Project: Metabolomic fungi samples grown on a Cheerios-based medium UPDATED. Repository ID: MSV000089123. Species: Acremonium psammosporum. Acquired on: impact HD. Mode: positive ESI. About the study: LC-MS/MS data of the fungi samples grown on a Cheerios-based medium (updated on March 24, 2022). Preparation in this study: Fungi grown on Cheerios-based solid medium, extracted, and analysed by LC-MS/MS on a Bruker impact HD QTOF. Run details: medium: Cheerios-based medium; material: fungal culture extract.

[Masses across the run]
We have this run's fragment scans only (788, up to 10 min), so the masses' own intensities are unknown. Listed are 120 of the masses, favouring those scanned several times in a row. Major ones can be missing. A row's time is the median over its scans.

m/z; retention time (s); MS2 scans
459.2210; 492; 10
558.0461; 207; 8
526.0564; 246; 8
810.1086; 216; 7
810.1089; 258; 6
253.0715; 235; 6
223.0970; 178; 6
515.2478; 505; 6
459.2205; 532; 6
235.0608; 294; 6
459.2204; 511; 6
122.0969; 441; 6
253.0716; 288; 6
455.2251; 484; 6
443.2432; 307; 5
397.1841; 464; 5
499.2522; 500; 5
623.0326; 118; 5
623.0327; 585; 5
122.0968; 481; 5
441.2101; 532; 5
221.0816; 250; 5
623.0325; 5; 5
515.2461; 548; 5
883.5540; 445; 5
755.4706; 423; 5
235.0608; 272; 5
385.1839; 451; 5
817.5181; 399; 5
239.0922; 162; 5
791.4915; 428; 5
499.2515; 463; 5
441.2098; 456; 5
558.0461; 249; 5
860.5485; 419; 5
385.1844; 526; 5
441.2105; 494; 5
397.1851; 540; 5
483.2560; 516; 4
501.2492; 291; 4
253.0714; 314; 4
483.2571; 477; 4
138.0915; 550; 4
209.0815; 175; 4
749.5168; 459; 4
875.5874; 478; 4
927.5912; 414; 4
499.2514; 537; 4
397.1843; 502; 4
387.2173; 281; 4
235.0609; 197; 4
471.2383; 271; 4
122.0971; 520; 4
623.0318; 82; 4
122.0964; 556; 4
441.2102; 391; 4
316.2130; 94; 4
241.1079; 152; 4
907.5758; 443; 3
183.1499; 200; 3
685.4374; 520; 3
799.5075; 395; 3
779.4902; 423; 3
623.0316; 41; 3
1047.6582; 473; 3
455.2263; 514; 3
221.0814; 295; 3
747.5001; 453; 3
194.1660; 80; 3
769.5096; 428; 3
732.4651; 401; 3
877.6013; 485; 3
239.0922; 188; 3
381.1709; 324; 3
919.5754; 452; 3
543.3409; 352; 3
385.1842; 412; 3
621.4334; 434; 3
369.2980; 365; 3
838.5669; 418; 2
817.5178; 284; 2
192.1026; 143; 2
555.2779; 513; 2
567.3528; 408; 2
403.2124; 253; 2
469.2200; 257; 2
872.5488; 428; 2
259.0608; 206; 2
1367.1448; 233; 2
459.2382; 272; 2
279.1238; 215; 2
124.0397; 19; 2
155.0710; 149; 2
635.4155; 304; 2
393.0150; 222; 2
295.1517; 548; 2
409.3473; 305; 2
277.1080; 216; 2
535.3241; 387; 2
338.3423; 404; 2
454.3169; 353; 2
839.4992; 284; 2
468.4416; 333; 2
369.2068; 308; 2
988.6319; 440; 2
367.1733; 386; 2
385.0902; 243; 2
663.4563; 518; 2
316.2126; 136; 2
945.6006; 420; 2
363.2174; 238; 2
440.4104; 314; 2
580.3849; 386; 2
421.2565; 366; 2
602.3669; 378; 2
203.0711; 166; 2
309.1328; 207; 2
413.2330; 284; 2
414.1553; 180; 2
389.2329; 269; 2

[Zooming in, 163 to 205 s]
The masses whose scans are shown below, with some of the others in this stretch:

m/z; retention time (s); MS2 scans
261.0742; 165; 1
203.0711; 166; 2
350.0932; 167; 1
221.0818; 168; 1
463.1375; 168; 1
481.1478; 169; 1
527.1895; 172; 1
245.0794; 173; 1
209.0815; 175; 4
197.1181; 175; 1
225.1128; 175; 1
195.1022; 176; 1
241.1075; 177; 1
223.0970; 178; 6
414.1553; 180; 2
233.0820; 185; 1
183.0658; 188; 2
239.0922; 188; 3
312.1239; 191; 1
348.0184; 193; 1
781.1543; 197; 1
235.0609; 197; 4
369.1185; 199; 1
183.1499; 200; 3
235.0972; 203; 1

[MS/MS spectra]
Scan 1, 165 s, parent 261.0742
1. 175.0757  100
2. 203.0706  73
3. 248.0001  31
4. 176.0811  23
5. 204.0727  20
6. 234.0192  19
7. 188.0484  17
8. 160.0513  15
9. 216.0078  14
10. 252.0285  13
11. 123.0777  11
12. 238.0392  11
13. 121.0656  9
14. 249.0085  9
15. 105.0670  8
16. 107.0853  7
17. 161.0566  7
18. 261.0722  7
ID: Ion C12H14NaO5+, likely [M+Na]+ of C12H14O5; structure open. This ion alone may not settle the call.
Peaks: 261.0722 precursor | 203.0706 C12H11O3+ | 188.0484 C11H8O3+• | 175.0757 C11H11O2+ | 121.0656 C8H9O+ | 107.0853 C8H11+

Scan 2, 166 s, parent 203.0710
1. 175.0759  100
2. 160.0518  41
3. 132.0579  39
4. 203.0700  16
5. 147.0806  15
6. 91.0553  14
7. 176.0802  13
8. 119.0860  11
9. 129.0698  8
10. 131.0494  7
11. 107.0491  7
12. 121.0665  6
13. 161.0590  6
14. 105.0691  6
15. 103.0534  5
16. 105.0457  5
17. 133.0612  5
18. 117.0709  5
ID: Appears at about the same time as scan 1, and together they fit one molecule, C12H14O5, as [M+Na]+ there and [M+H-2H2O]+ here. The ion is then C12H11O3+.
Peaks: 203.0700 precursor | 175.0759 C11H11O2+ | 160.0518 C10H8O2+• | 147.0806 C10H11O+ | 132.0579 C9H8O+• | 131.0494 C9H7O+ | 129.0698 C10H9+ | 119.0860 C9H11+ | 117.0709 C9H9+ | 107.0491 C7H7O+ | 91.0553 C7H7+

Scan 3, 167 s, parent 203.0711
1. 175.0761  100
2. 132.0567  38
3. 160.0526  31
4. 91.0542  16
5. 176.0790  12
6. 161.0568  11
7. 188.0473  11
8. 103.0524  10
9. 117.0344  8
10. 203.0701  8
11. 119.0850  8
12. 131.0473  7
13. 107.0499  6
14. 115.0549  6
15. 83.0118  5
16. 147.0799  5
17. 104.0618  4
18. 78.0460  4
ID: Appears at about the same time as scan 1, and the two masses fit one molecule, C12H14O5, as [M+Na]+ there and [M+H-2H2O]+ here. So this ion is probably C12H11O3+.
Peaks: 203.0701 precursor | 188.0473 C11H8O3+• | 175.0761 C11H11O2+ | 160.0526 C10H8O2+• | 147.0799 C10H11O+ | 132.0567 C9H8O+• | 119.0850 C9H11+ | 117.0344 C8H5O+ | 115.0549 C9H7+ | 107.0499 C7H7O+ | 91.0542 C7H7+

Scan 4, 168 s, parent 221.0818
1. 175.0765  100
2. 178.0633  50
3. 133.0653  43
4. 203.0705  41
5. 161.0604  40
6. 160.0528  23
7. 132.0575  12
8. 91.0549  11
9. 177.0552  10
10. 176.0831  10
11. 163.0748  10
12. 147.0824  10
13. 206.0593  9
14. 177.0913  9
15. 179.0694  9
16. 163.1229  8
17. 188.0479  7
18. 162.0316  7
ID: Composition C12H13O4+; not identified further.
Peaks: 203.0705 C12H11O3+ | 178.0633 C10H10O3+• | 177.0913 C11H13O2+ | 177.0552 C10H9O3+ | 175.0765 C11H11O2+ | 161.0604 C10H9O2+ | 160.0528 C10H8O2+• | 133.0653 C9H9O+ | 132.0575 C9H8O+• | 91.0549 C7H7+

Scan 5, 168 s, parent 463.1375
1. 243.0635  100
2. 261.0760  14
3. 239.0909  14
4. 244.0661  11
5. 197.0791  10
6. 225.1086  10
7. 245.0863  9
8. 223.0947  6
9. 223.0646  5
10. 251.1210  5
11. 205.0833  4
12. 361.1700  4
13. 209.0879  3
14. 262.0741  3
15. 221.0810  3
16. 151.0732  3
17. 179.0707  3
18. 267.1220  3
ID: Ion formula probably C24H24NaO8+.
Peaks: 261.0760 C14H13O5+ | 243.0635 C12H12NaO4+ | 223.0947 C10H16NaO4+ | 205.0833 C10H14NaO3+ | 197.0791 C8H14NaO4+

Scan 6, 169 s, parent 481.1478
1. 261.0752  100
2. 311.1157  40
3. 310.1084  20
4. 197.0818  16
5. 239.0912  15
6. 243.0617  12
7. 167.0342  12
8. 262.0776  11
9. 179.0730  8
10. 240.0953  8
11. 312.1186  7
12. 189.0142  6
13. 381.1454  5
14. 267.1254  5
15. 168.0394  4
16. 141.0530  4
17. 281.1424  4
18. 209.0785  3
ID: Unassigned.

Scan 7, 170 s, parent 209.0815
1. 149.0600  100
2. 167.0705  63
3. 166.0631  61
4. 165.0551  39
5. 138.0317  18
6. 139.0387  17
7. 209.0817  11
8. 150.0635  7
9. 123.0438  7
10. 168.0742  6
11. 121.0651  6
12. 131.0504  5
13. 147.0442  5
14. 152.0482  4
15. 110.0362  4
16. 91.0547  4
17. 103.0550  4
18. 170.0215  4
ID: Composition C11H13O4+; not identified further.
Peaks: 209.0817 precursor | 167.0705 C9H11O3+ | 166.0631 C9H10O3+• | 165.0551 C9H9O3+ | 149.0600 C9H9O2+ | 147.0442 C9H7O2+ | 139.0387 C7H7O3+ | 138.0317 C7H6O3+• | 131.0504 C9H7O+ | 121.0651 C8H9O+

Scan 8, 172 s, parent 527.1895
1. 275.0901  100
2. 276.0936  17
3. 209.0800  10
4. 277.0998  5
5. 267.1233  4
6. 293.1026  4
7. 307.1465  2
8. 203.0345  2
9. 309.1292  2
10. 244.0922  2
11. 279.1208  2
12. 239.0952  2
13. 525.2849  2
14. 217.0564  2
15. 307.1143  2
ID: Composition C26H32NaO10+; not identified further.
Peaks: 275.0901 C13H16NaO5+ | 267.1233 C14H19O5+ | 209.0800 C9H14NaO4+

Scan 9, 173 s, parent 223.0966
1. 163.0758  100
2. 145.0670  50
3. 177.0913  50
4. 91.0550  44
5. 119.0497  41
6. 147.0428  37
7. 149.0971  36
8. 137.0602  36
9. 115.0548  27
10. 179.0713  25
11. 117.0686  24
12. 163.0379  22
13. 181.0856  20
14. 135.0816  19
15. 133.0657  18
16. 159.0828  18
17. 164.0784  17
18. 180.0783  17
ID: Ion C12H15O4+, likely [M+H]+ of C12H14O4; structure open.
Ranked candidates for C12H14O4 [M+H]+: 7,8-dihydroxy-3,5,7-trimethyl-8H-isochromen-6-one, CC1=CC2=C(C)C(=O)C(C)(O)C(O)C2=CO1: 14% | none of these: 86%
Peaks: 181.0856 C10H13O3+ | 180.0783 C10H12O3+• | 179.0713 C10H11O3+ | 177.0913 C11H13O2+ | 163.0758 C10H11O2+ | 149.0971 C10H13O+ | 137.0602 C8H9O2+ | 135.0816 C9H11O+ | 133.0657 C9H9O+ | 119.0497 C8H7O+ | 115.0548 C9H7+ | 91.0550 C7H7+

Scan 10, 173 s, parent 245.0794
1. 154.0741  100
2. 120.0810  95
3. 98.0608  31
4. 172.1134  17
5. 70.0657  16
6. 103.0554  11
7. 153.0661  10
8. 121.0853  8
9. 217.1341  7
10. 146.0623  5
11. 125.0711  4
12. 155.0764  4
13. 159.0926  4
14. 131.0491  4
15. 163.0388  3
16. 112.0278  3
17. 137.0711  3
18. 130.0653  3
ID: Low-mass fragments fit 153.0661 C7H9N2O2+, 98.0608 C5H8NO+, 70.0657 C4H8N+.

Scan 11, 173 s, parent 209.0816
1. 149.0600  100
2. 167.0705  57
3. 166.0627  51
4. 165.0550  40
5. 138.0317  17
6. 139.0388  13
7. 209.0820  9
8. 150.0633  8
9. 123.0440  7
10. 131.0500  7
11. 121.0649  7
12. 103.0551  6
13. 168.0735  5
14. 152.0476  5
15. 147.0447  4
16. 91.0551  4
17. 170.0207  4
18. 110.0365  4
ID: Composition C11H13O4+; not identified further.
Peaks: 209.0820 precursor | 167.0705 C9H11O3+ | 166.0627 C9H10O3+• | 165.0550 C9H9O3+ | 149.0600 C9H9O2+ | 147.0447 C9H7O2+ | 139.0388 C7H7O3+ | 138.0317 C7H6O3+• | 131.0500 C9H7O+ | 121.0649 C8H9O+ | 103.0551 C8H7+ | 91.0551 C7H7+

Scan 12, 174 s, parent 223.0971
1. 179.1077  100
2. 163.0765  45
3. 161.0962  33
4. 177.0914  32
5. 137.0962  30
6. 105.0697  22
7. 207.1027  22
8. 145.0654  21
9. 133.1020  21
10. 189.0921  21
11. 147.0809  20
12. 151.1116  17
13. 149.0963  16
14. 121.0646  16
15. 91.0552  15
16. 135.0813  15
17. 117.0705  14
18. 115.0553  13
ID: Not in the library, but it fragments like 7,8-dihydroxy-3,5,7-trimethyl-8,8a-dihydro-1H-isochromen-6(7H)-one (CC1=CC2=C(C)C(=O)C(C)(O)C(O)C2CO1) offset by -2.0157 = -H2. 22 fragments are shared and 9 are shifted. Ion C12H15O4+, neutral C12H14O4. Likely change: two fewer hydrogens (one more ring or double bond). Treat the relationship as a lead only.
Peaks: 179.1077 C11H15O2+ | 177.0914 C11H13O2+ | 163.0765 C10H11O2+ | 161.0962 C11H13O+ | 151.1116 C10H15O+ | 149.0963 C10H13O+ | 147.0809 C10H11O+ | 145.0654 C10H9O+ | 137.0962 C9H13O+ | 135.0813 C9H11O+ | 133.1020 C10H13+ | 121.0646 C8H9O+ | 117.0705 C9H9+ | 115.0553 C9H7+ | 105.0697 C8H9+ | 91.0552 C7H7+

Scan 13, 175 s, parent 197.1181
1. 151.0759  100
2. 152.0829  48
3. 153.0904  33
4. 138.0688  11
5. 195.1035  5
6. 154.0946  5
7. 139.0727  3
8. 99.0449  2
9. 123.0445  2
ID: Ion formula probably C11H17O3+.
Peaks: 152.0829 C9H12O2+• | 151.0759 C9H11O2+ | 138.0688 C8H10O2+•

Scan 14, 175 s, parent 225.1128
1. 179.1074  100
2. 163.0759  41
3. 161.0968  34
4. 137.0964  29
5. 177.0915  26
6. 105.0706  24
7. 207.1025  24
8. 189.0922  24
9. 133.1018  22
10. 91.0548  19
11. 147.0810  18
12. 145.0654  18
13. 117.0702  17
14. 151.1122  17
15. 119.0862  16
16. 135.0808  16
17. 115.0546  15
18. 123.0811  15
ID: Ion C12H17O4+, likely [M+H]+ of C12H16O4; structure open.
Ranked candidates for C12H16O4 [M+H]+: CC1=CC2=C(C)C(=O)C(C)(O)C(O)C2CO1: 10% | none of these: 90%
Peaks: 207.1025 C12H15O3+ | 189.0922 C12H13O2+ | 179.1074 C11H15O2+ | 177.0915 C11H13O2+ | 163.0759 C10H11O2+ | 161.0968 C11H13O+ | 151.1122 C10H15O+ | 147.0810 C10H11O+ | 145.0654 C10H9O+ | 137.0964 C9H13O+ | 135.0808 C9H11O+ | 133.1018 C10H13+ | 123.0811 C8H11O+ | 119.0862 C9H11+ | 117.0702 C9H9+ | 115.0546 C9H7+ | 105.0706 C8H9+ | 91.0548 C7H7+

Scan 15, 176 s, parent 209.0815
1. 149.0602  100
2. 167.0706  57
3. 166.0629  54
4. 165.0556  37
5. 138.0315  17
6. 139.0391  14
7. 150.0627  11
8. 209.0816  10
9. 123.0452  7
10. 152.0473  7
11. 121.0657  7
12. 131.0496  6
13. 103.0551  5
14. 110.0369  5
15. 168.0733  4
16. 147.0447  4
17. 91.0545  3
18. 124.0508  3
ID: Composition C11H13O4+; not identified further.
Peaks: 209.0816 precursor | 167.0706 C9H11O3+ | 166.0629 C9H10O3+• | 165.0556 C9H9O3+ | 149.0602 C9H9O2+ | 147.0447 C9H7O2+ | 139.0391 C7H7O3+ | 138.0315 C7H6O3+• | 131.0496 C9H7O+ | 121.0657 C8H9O+ | 103.0551 C8H7+

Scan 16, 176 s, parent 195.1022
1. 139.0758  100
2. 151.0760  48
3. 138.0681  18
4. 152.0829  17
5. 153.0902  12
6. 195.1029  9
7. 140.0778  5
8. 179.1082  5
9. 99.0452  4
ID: Ion C11H15O3+, likely [M+H]+ of C11H14O3; structure open.
Peaks: 195.1029 precursor | 152.0829 C9H12O2+• | 151.0760 C9H11O2+ | 139.0758 C8H11O2+ | 138.0681 C8H10O2+•

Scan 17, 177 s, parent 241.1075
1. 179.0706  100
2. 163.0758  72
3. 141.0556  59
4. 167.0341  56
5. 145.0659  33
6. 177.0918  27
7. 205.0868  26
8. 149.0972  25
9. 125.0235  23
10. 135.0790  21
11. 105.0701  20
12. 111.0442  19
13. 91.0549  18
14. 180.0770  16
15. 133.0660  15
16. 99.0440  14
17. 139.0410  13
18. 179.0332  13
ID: Ion C12H17O5+, likely [M+H]+ of C12H16O5; structure open.
Ranked candidates for C12H16O5 [M+H]+: Cc1c(O)cc(CC(=O)C(C)C(C)O)oc1=O (in silico): 14% | Cc1c(O)cc(O)c(C(=O)C(C)C(C)O)c1O (in silico): 5% | phenol A acid, Cc1c(C(C)C(C)O)cc(O)c(C(=O)O)c1O: 4% | none of these: 77%
Peaks: 205.0868 C12H13O3+ | 179.0706 C10H11O3+ | 177.0918 C11H13O2+ | 167.0341 C8H7O4+ | 163.0758 C10H11O2+ | 149.0972 C10H13O+ | 145.0659 C10H9O+ | 141.0556 C7H9O3+ | 133.0660 C9H9O+ | 125.0235 C6H5O3+ | 111.0442 C6H7O2+ | 105.0701 C8H9+ | 99.0440 C5H7O2+ | 91.0549 C7H7+

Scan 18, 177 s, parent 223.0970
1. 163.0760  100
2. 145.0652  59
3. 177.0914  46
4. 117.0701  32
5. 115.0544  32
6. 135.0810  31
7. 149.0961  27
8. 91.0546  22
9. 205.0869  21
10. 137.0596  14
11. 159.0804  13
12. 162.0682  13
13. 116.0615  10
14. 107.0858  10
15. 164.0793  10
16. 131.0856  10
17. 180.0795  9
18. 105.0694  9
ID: Comes out with scan 17, and together they fit one molecule, C12H16O5, as [M+H]+ there and [M+H-H2O]+ here. So this ion is probably C12H15O4+.
Ranked candidates for C12H14O4 [M+H]+: 7,8-dihydroxy-3,5,7-trimethyl-8H-isochromen-6-one, CC1=CC2=C(C)C(=O)C(C)(O)C(O)C2=CO1: 14% | none of these: 86%
Peaks: 205.0869 C12H13O3+ | 177.0914 C11H13O2+ | 163.0760 C10H11O2+ | 162.0682 C10H10O2+• | 159.0804 C11H11O+ | 149.0961 C10H13O+ | 145.0652 C10H9O+ | 137.0596 C8H9O2+ | 135.0810 C9H11O+ | 131.0856 C10H11+ | 117.0701 C9H9+ | 116.0615 C9H8+• | 115.0544 C9H7+ | 107.0858 C8H11+ | 105.0694 C8H9+ | 91.0546 C7H7+

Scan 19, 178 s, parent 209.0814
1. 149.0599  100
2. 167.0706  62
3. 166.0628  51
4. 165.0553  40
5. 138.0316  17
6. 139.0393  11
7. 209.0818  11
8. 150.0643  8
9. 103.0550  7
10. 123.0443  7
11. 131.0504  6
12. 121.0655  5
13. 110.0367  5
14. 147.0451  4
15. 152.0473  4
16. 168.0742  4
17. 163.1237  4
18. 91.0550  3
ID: Composition C11H13O4+; not identified further.
Peaks: 209.0818 precursor | 167.0706 C9H11O3+ | 166.0628 C9H10O3+• | 165.0553 C9H9O3+ | 149.0599 C9H9O2+ | 147.0451 C9H7O2+ | 139.0393 C7H7O3+ | 138.0316 C7H6O3+• | 131.0504 C9H7O+ | 121.0655 C8H9O+ | 103.0550 C8H7+

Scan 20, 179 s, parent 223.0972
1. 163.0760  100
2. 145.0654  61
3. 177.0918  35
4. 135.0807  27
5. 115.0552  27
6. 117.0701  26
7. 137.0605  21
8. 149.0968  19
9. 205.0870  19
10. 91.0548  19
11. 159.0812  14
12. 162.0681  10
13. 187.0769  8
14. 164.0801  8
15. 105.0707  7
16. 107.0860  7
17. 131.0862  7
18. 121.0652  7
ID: Comes out with scan 17, and together they fit one molecule, C12H16O5, as [M+H]+ there and [M+H-H2O]+ here. That would make the ion C12H15O4+.
Ranked candidates for C12H14O4 [M+H]+: 7,8-dihydroxy-3,5,7-trimethyl-8H-isochromen-6-one, CC1=CC2=C(C)C(=O)C(C)(O)C(O)C2=CO1: 14% | none of these: 86%
Peaks: 205.0870 C12H13O3+ | 187.0769 C12H11O2+ | 177.0918 C11H13O2+ | 163.0760 C10H11O2+ | 159.0812 C11H11O+ | 149.0968 C10H13O+ | 145.0654 C10H9O+ | 137.0605 C8H9O2+ | 135.0807 C9H11O+ | 131.0862 C10H11+ | 121.0652 C8H9O+ | 117.0701 C9H9+ | 115.0552 C9H7+ | 107.0860 C8H11+ | 105.0707 C8H9+ | 91.0548 C7H7+

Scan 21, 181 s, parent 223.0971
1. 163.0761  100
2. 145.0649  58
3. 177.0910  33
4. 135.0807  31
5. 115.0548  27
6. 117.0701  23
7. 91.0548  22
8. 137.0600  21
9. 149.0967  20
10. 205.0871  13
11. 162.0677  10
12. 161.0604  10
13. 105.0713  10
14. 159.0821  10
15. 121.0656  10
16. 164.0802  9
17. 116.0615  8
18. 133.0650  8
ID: Comes out with scan 17, and together they fit one molecule, C12H16O5, as [M+H]+ there and [M+H-H2O]+ here. The ion is then C12H15O4+.
Ranked candidates for C12H14O4 [M+H]+: 7,8-dihydroxy-3,5,7-trimethyl-8H-isochromen-6-one, CC1=CC2=C(C)C(=O)C(C)(O)C(O)C2=CO1: 14% | none of these: 86%
Peaks: 205.0871 C12H13O3+ | 177.0910 C11H13O2+ | 163.0761 C10H11O2+ | 162.0677 C10H10O2+• | 161.0604 C10H9O2+ | 149.0967 C10H13O+ | 145.0649 C10H9O+ | 137.0600 C8H9O2+ | 135.0807 C9H11O+ | 133.0650 C9H9O+ | 121.0656 C8H9O+ | 117.0701 C9H9+ | 115.0548 C9H7+ | 91.0548 C7H7+

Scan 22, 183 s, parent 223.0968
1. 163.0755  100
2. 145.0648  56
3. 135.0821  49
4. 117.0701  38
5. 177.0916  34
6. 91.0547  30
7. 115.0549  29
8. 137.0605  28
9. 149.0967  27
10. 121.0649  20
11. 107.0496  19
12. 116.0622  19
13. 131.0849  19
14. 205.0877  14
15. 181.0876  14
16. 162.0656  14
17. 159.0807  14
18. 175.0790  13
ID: Elutes with scan 17, and together they fit one molecule, C12H16O5, as [M+H]+ there and [M+H-H2O]+ here. The ion is then C12H15O4+.
Ranked candidates for C12H14O4 [M+H]+: 7,8-dihydroxy-3,5,7-trimethyl-8H-isochromen-6-one, CC1=CC2=C(C)C(=O)C(C)(O)C(O)C2=CO1: 14% | none of these: 86%
Peaks: 177.0916 C11H13O2+ | 163.0755 C10H11O2+ | 159.0807 C11H11O+ | 149.0967 C10H13O+ | 145.0648 C10H9O+ | 137.0605 C8H9O2+ | 121.0649 C8H9O+ | 117.0701 C9H9+ | 116.0622 C9H8+• | 115.0549 C9H7+ | 107.0496 C7H7O+ | 91.0547 C7H7+

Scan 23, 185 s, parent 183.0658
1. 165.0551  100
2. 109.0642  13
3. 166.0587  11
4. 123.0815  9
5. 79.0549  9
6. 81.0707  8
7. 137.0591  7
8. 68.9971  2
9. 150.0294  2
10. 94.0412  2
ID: Ion C9H11O4+, likely [M+H]+ of C9H10O4; structure open.
Ranked candidates for C9H10O4 [M+H]+: b-Orcinolcarboxylic acid, Cc1cc(O)c(C)c(O)c1C(=O)O: 14% | none of these: 86%
Peaks: 165.0551 C9H9O3+ | 109.0642 C7H9O+ | 81.0707 C6H9+ | 79.0549 C6H7+

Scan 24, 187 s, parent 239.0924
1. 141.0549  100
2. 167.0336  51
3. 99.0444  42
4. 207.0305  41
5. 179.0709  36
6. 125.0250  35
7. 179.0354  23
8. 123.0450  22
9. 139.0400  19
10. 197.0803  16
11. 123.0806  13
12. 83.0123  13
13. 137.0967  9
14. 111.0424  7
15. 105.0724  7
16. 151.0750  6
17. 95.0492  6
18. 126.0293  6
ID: Ion C12H15O5+, likely [M+H]+ of C12H14O5; structure open. Likely class: Pyrans.
Ranked candidates for C12H14O5 [M+H]+: CC(=O)C(C)C(=O)Cc1cc(O)c(C)c(=O)o1 (in silico): 17% | none of these: 83%
Peaks: 179.0709 C10H11O3+ | 179.0354 C9H7O4+ | 167.0336 C8H7O4+ | 151.0750 C9H11O2+ | 141.0549 C7H9O3+ | 139.0400 C7H7O3+ | 137.0967 C9H13O+ | 123.0806 C8H11O+ | 99.0444 C5H7O2+ | 95.0492 C6H7O+ | 83.0123 C4H3O2+

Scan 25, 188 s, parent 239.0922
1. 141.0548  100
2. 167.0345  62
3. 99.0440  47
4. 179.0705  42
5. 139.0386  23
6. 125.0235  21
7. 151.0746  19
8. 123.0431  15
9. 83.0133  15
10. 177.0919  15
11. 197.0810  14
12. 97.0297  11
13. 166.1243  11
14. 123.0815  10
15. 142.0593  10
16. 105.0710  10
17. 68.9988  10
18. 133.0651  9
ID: Ion C12H15O5+, likely [M+H]+ of C12H14O5; structure open.
Ranked candidates for C12H14O5 [M+H]+: CC(=O)C(C)C(=O)Cc1cc(O)c(C)c(=O)o1 (in silico): 17% | none of these: 83%
Peaks: 197.0810 C10H13O4+ | 179.0705 C10H11O3+ | 177.0919 C11H13O2+ | 167.0345 C8H7O4+ | 141.0548 C7H9O3+ | 139.0386 C7H7O3+ | 133.0651 C9H9O+ | 125.0235 C6H5O3+ | 123.0815 C8H11O+ | 105.0710 C8H9+ | 99.0440 C5H7O2+ | 97.0297 C5H5O2+ | 83.0133 C4H3O2+

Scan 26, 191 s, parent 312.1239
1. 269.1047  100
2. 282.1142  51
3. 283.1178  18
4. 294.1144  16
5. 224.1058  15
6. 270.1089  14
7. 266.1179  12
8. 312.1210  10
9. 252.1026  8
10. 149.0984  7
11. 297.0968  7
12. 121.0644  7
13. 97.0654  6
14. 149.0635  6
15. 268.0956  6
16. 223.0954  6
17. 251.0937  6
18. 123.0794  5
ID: Ion C18H18NO4+, likely [M+H]+ of C18H17NO4; structure open.
Peaks: 312.1210 precursor | 294.1144 C18H16NO3+ | 282.1142 C17H16NO3+ | 269.1047 C16H15NO3+• | 266.1179 C17H16NO2+ | 252.1026 C16H14NO2+ | 121.0644 C8H9O+ | 97.0654 C6H9O+

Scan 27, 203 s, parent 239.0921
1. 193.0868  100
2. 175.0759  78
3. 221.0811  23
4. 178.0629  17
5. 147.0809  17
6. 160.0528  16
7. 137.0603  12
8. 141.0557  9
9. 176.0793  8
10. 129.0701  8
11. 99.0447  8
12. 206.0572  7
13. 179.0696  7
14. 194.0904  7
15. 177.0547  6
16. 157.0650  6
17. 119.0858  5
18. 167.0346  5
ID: Ion C12H15O5+, likely [M+H]+ of C12H14O5; structure open.
Peaks: 221.0811 C12H13O4+ | 193.0868 C11H13O3+ | 178.0629 C10H10O3+• | 177.0547 C10H9O3+ | 175.0759 C11H11O2+ | 167.0346 C8H7O4+ | 160.0528 C10H8O2+• | 157.0650 C11H9O+ | 147.0809 C10H11O+ | 141.0557 C7H9O3+ | 137.0603 C8H9O2+ | 129.0701 C10H9+ | 119.0858 C9H11+ | 99.0447 C5H7O2+

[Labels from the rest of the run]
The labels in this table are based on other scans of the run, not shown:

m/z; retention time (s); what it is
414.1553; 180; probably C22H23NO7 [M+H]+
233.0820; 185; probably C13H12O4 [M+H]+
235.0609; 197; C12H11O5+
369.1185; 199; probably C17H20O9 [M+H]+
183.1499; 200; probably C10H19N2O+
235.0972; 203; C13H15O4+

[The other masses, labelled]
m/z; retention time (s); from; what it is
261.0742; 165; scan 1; probably C12H14O5 [M+Na]+
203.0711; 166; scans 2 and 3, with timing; probably [M+H-2H2O]+ of the molecule that gives 261.0742 (C12H14O5)
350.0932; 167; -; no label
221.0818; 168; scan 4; C12H13O4+
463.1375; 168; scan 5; tentatively C24H24NaO8+
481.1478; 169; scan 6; no label
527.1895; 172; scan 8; C26H32NaO10+
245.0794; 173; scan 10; no label
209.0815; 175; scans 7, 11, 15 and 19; C11H13O4+
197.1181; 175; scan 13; tentatively C11H17O3+
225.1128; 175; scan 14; probably C12H16O4 [M+H]+
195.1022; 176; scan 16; probably C11H14O3 [M+H]+
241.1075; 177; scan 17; probably C12H16O5 [M+H]+
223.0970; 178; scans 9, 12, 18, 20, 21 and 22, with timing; probably [M+H-H2O]+ of the molecule that gives 241.1075 (C12H16O5)
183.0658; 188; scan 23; probably C9H10O4 [M+H]+
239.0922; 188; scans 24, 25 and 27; probably C12H14O5 [M+H]+
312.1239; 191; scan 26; probably C18H17NO4 [M+H]+
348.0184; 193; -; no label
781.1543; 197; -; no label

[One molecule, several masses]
- At 165 s, 2 masses probably come from one molecule, C12H14O5: 261.0742 [M+Na]+ and 203.0711 [M+H-2H2O]+.
- At 177 s, 2 masses probably come from one molecule, C12H16O5: 241.1075 [M+H]+ and 223.0970 [M+H-H2O]+.